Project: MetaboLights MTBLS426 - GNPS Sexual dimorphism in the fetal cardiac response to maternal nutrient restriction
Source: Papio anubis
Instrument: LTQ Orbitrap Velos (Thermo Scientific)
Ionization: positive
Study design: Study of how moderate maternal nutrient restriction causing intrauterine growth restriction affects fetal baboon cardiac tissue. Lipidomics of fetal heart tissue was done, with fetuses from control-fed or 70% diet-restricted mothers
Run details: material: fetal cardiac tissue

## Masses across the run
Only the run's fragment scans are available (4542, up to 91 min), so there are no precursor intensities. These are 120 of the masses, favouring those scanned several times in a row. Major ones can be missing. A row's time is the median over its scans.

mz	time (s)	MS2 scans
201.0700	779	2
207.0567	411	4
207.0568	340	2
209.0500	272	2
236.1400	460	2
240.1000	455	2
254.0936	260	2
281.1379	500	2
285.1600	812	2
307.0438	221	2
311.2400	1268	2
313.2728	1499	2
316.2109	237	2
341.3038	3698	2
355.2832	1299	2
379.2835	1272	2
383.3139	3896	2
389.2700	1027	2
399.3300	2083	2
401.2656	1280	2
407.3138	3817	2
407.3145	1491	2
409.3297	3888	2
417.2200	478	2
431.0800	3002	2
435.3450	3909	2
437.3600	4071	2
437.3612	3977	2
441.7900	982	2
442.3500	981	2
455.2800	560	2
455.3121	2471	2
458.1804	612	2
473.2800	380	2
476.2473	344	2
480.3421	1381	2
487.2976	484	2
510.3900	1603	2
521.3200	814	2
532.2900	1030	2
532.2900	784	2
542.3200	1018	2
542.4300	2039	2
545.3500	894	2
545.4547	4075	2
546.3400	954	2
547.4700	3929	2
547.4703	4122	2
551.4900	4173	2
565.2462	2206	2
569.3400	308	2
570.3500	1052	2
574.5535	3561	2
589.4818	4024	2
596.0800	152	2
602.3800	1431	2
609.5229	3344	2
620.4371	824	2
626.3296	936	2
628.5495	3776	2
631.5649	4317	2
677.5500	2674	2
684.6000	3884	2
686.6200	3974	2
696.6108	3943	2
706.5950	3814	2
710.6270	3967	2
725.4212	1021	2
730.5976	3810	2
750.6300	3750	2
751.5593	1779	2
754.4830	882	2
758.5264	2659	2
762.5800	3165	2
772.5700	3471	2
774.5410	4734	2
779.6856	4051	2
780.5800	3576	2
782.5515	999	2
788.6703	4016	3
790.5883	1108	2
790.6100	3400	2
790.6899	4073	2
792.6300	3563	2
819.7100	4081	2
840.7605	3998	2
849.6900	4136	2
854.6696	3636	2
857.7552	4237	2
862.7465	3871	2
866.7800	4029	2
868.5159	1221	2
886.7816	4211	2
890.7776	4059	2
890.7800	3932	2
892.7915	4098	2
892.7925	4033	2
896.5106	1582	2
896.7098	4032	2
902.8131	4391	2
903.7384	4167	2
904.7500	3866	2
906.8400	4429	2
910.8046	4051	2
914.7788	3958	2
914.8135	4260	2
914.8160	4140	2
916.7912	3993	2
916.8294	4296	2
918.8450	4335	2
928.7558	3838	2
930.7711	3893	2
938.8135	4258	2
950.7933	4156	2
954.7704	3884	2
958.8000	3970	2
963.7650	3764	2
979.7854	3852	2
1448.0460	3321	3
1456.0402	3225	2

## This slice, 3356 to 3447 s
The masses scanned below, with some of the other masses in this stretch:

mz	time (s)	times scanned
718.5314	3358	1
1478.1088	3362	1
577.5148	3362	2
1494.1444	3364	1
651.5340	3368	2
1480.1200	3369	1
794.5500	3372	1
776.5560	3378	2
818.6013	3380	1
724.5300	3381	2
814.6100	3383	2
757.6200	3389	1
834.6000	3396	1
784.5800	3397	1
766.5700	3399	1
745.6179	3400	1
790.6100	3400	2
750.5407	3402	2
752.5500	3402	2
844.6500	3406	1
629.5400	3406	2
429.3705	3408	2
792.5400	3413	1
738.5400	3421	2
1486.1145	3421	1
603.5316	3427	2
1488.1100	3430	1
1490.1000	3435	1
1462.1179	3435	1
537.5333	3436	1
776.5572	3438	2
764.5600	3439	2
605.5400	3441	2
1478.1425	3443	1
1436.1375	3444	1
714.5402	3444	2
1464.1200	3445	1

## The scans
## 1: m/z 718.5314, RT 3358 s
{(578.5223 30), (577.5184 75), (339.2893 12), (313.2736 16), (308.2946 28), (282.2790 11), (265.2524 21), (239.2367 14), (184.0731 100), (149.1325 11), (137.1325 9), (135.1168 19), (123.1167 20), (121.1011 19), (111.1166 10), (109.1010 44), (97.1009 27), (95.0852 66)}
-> Composition C39H77NO8P+; not identified further. Confidence 1.00.
Fragment ions:
- 95.0852 C7H11+
- 97.1009 C7H13+
- 109.1010 C8H13+
- 111.1166 C8H15+
- 121.1011 C9H13+
- 123.1167 C9H15+
- 135.1168 C10H15+
- 137.1325 C10H17+
- 149.1325 C11H17+
- 184.0731 C5H15NO4P+
- 239.2367 C16H31O+
- 265.2524 C18H33O+
- 282.2790 C18H36NO+
- 308.2946 C20H38NO+
- 313.2736 C19H37O3+
- 339.2893 C21H39O3+
- 577.5184 C37H69O4+

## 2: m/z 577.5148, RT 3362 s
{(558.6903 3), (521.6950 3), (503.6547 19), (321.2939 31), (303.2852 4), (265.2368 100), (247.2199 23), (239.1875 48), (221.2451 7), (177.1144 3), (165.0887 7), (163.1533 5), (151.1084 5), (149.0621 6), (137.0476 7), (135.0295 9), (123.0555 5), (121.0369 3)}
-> Composition C37H69O4+; not identified further. This scan alone may not settle the call. Much of the strong signal is not assigned to this ion.

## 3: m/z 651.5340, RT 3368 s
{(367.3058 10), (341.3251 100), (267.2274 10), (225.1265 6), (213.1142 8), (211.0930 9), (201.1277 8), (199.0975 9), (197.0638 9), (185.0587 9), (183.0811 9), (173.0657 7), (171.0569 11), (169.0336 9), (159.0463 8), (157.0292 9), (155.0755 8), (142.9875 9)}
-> Composition C43H71O4+; not identified further. This scan alone may not settle the call. Much of the strong signal is not assigned to this ion.

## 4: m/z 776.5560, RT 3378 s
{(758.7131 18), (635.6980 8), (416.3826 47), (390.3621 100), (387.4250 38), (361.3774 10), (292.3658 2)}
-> Composition C45H79NO7P+; not identified further. This scan alone may not settle the call.

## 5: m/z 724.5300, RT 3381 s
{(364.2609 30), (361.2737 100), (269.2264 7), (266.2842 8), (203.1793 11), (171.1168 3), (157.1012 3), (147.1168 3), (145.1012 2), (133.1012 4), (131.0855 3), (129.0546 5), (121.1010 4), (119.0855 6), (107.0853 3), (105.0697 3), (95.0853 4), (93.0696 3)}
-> Composition C41H75NO7P+; not identified further. Confidence 1.00.
Fragment ions:
- 119.0855 C9H11+
- 129.0546 C6H9O3+
- 133.1012 C10H13+
- 203.1793 C15H23+
- 266.2842 C18H36N+
- 269.2264 C20H29+
- 361.2737 C23H37O3+
- 364.2609 C18H39NO4P+

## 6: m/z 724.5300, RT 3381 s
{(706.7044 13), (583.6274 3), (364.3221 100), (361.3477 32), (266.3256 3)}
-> Composition C41H75NO7P+; not identified further. Confidence 0.96. Class: Glycerophospholipids. This scan alone may not settle the call.
Fragment ions:
- 361.3477 C25H45O+
- 364.3221 C23H42NO2+

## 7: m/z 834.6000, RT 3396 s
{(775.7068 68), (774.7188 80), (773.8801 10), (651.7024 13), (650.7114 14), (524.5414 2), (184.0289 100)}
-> Best ion formula, uncertain: C48H85NO8P+. Much of the strong signal is not assigned to this ion.

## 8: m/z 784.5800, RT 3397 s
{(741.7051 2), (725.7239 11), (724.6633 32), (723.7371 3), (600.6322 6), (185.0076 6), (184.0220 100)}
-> Best ion formula, uncertain: C44H83NO8P+. This scan alone may not settle the call.

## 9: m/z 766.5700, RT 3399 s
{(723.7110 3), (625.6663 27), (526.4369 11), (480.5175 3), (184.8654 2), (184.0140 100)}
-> Best ion formula, uncertain: C44H81NO7P+.

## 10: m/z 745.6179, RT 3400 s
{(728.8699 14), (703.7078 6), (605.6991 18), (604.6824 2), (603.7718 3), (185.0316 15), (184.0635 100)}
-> Best ion formula, uncertain: C42H86N2O6P+.

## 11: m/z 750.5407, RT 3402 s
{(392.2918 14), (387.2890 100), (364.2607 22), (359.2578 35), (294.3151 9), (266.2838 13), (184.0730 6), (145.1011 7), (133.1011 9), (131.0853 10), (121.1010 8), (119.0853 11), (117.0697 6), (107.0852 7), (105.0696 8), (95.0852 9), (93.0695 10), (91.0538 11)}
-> Composition C43H77NO7P+; not identified further. Confidence 1.00. Class: Glycerophospholipids.
Fragment ions:
- 91.0538 C7H7+
- 93.0695 C7H9+
- 95.0852 C7H11+
- 105.0696 C8H9+
- 107.0852 C8H11+
- 117.0697 C9H9+
- 119.0853 C9H11+
- 121.1010 C9H13+
- 131.0853 C10H11+
- 133.1011 C10H13+
- 145.1011 C11H13+
- 184.0730 C5H15NO4P+
- 266.2838 C18H36N+
- 294.3151 C20H40N+
- 359.2578 C23H35O3+
- 364.2607 C18H39NO4P+
- 387.2890 C25H39O3+
- 392.2918 C20H43NO4P+

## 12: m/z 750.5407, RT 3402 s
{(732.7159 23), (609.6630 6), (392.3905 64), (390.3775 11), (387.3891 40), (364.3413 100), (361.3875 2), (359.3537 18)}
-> Composition C43H77NO7P+; not identified further. This scan alone may not settle the call. Much of the strong signal is not assigned to this ion.

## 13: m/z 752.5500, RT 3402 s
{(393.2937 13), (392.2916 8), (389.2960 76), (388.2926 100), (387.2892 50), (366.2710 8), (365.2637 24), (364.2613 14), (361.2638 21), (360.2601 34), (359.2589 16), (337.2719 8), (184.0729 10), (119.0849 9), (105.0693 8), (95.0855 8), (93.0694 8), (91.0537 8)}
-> Low-mass fragments fit 119.0849 C9H11+, 105.0693 C8H9+, 95.0855 C7H11+, 93.0694 C7H9+, 91.0537 C7H7+.

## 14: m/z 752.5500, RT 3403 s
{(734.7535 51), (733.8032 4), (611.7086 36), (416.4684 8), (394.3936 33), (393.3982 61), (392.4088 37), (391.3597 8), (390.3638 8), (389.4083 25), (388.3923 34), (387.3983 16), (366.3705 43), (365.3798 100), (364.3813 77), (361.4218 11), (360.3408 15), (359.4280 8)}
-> Best ion formula, uncertain: C43H77NO7P+. The selected precursor is its M+2 isotope peak.

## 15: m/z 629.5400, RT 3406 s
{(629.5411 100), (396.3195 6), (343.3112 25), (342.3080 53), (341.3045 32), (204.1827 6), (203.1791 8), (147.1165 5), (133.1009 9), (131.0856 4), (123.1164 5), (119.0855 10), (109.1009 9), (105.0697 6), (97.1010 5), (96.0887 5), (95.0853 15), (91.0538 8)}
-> Best ion formula, uncertain: C41H71O4+. Confidence 0.82. Class: Glycerolipids. The selected precursor is its M+2 isotope peak.

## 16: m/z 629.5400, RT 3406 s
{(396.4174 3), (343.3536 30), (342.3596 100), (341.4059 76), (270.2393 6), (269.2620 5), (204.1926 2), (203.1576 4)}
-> Best ion formula, uncertain: C41H71O4+. The selected precursor is its M+2 isotope peak.

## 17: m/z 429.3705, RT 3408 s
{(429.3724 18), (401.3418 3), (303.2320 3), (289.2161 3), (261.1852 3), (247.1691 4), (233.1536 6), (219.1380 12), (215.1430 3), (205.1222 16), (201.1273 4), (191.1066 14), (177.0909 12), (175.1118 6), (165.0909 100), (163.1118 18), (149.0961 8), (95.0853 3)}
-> Composition C29H49O2+; not identified further. Confidence 0.99.
Fragment ions:
- 149.0961 C10H13O+
- 163.1118 C11H15O+
- 165.0909 C10H13O2+
- 175.1118 C12H15O+
- 177.0909 C11H13O2+
- 191.1066 C12H15O2+
- 205.1222 C13H17O2+
- 219.1380 C14H19O2+
- 233.1536 C15H21O2+
- 429.3724 C29H49O2+ precursor

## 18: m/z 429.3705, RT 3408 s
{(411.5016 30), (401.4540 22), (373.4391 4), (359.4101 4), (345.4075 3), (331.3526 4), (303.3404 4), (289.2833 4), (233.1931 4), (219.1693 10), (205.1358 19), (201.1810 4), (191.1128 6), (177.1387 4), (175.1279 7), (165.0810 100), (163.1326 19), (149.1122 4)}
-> Composition C29H49O2+; not identified further. This scan alone may not settle the call. Much of the strong signal is not assigned to this ion.

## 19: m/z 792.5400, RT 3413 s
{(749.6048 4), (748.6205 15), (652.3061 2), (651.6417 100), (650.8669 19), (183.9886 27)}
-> Best ion formula, uncertain: C43H78NNaO8P+. The selected precursor is its M+2 isotope peak.

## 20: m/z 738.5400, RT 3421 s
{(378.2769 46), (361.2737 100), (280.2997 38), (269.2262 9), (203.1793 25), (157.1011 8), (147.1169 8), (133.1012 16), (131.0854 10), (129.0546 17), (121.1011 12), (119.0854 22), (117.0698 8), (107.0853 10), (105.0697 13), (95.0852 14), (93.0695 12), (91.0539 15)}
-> Composition C42H77NO7P+; not identified further. Confidence 1.00. Class: Glycerophospholipids.
Fragment ions:
- 91.0539 C7H7+
- 93.0695 C7H9+
- 95.0852 C7H11+
- 105.0697 C8H9+
- 107.0853 C8H11+
- 117.0698 C9H9+
- 119.0854 C9H11+
- 121.1011 C9H13+
- 129.0546 C6H9O3+
- 131.0854 C10H11+
- 133.1012 C10H13+
- 147.1169 C11H15+
- 157.1011 C12H13+
- 203.1793 C15H23+
- 269.2262 C20H29+
- 280.2997 C19H38N+
- 361.2737 C23H37O3+

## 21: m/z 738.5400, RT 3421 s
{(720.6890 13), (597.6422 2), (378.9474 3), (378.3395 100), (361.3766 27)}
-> Composition C42H77NO7P+; not identified further. This scan alone may not settle the call. Confidence 0.98.

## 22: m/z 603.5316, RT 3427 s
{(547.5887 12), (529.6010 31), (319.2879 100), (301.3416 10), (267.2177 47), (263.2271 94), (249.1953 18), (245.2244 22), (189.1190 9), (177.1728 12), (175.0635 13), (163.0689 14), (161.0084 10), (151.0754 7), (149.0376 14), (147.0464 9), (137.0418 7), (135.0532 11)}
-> Composition C39H71O4+; not identified further. This scan alone may not settle the call. Much of the strong signal is not assigned to this ion.

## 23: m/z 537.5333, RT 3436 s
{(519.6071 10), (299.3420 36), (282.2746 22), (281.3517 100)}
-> Composition C34H69N2O2+; not identified further. This scan alone may not settle the call. Much of the strong signal is not assigned to this ion.

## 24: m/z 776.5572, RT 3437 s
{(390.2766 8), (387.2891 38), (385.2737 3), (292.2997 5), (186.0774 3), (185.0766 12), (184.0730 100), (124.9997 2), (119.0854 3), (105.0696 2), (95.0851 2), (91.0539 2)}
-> Composition C45H79NO7P+; not identified further. Confidence 1.00.
Fragment ions:
- 184.0730 C5H15NO4P+
- 292.2997 C20H38N+
- 387.2891 C25H39O3+

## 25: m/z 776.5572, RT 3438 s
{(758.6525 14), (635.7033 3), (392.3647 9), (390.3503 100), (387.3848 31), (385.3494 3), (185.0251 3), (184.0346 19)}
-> Composition C45H79NO7P+; not identified further. This scan alone may not settle the call. Confidence 0.97.

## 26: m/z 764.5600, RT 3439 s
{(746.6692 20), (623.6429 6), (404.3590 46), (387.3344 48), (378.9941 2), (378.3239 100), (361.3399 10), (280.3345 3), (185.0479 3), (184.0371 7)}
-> Composition C44H79NO7P+; not identified further. Confidence 0.97. Class: Glycerophospholipids. This scan alone may not settle the call.
Fragment ions:
- 184.0371 C4H11NO5P+

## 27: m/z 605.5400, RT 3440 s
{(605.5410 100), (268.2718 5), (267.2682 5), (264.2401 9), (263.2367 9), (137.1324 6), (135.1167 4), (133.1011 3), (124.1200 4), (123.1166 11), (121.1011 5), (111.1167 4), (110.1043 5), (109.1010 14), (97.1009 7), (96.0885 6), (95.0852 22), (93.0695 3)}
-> Tentative formulas, best first: C39H74O2P+, score 0.78. Top candidate: [M+H]+ of C39H73O2P. Low-mass fragments fit 137.1324 C10H17+, 135.1167 C10H15+, 133.1011 C10H13+, 123.1166 C9H15+, 121.1011 C9H13+, 111.1167 C8H15+, 109.1010 C8H13+, 97.1009 C7H13+, 95.0852 C7H11+, 93.0695 C7H9+.

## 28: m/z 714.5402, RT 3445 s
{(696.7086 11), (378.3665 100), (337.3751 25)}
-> Composition C40H77NO7P+; not identified further. This scan alone may not settle the call. Much of the strong signal is not assigned to this ion.

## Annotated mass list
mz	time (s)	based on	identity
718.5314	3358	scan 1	C39H77NO8P+
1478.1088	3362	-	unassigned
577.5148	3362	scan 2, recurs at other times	probably C37H69O4+ (the spectrum may be mixed) (perhaps background, or a peak's tail)
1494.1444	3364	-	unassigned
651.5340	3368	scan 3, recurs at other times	probably C43H71O4+ (the spectrum may be mixed) (perhaps background, or a peak's tail)
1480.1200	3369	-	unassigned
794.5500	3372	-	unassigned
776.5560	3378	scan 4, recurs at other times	probably C45H79NO7P+ (perhaps background, or a peak's tail)
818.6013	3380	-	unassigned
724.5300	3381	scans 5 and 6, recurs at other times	C41H75NO7P+ (perhaps background, or a peak's tail)
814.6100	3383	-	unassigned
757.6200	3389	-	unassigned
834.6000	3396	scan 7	tentatively C48H85NO8P+ (the spectrum may be mixed)
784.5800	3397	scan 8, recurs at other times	tentatively C44H83NO8P+ (perhaps background, or a peak's tail)
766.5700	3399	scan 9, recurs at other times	tentatively C44H81NO7P+ (perhaps background, or a peak's tail)
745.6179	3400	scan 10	tentatively C42H86N2O6P+
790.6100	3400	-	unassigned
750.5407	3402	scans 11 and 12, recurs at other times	C43H77NO7P+ (perhaps background, or a peak's tail)
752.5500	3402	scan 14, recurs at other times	perhaps an isotope peak of C43H77NO7P+ (perhaps background, or a peak's tail)
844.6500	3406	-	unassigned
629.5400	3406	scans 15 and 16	perhaps an isotope peak of C41H71O4+
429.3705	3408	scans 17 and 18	C29H49O2+
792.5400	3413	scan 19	perhaps an isotope peak of C43H78NNaO8P+
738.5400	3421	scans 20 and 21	C42H77NO7P+
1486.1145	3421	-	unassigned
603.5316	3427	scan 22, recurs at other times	probably C39H71O4+ (the spectrum may be mixed) (perhaps background, or a peak's tail)
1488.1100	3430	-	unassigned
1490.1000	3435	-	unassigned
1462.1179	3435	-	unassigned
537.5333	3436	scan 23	probably C34H69N2O2+ (the spectrum may be mixed)
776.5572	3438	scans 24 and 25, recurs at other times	C45H79NO7P+ (perhaps background, or a peak's tail)
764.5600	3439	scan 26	probably C44H79NO7P+
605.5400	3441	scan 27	unassigned
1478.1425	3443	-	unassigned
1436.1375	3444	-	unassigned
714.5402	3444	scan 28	probably C40H77NO7P+ (the spectrum may be mixed)
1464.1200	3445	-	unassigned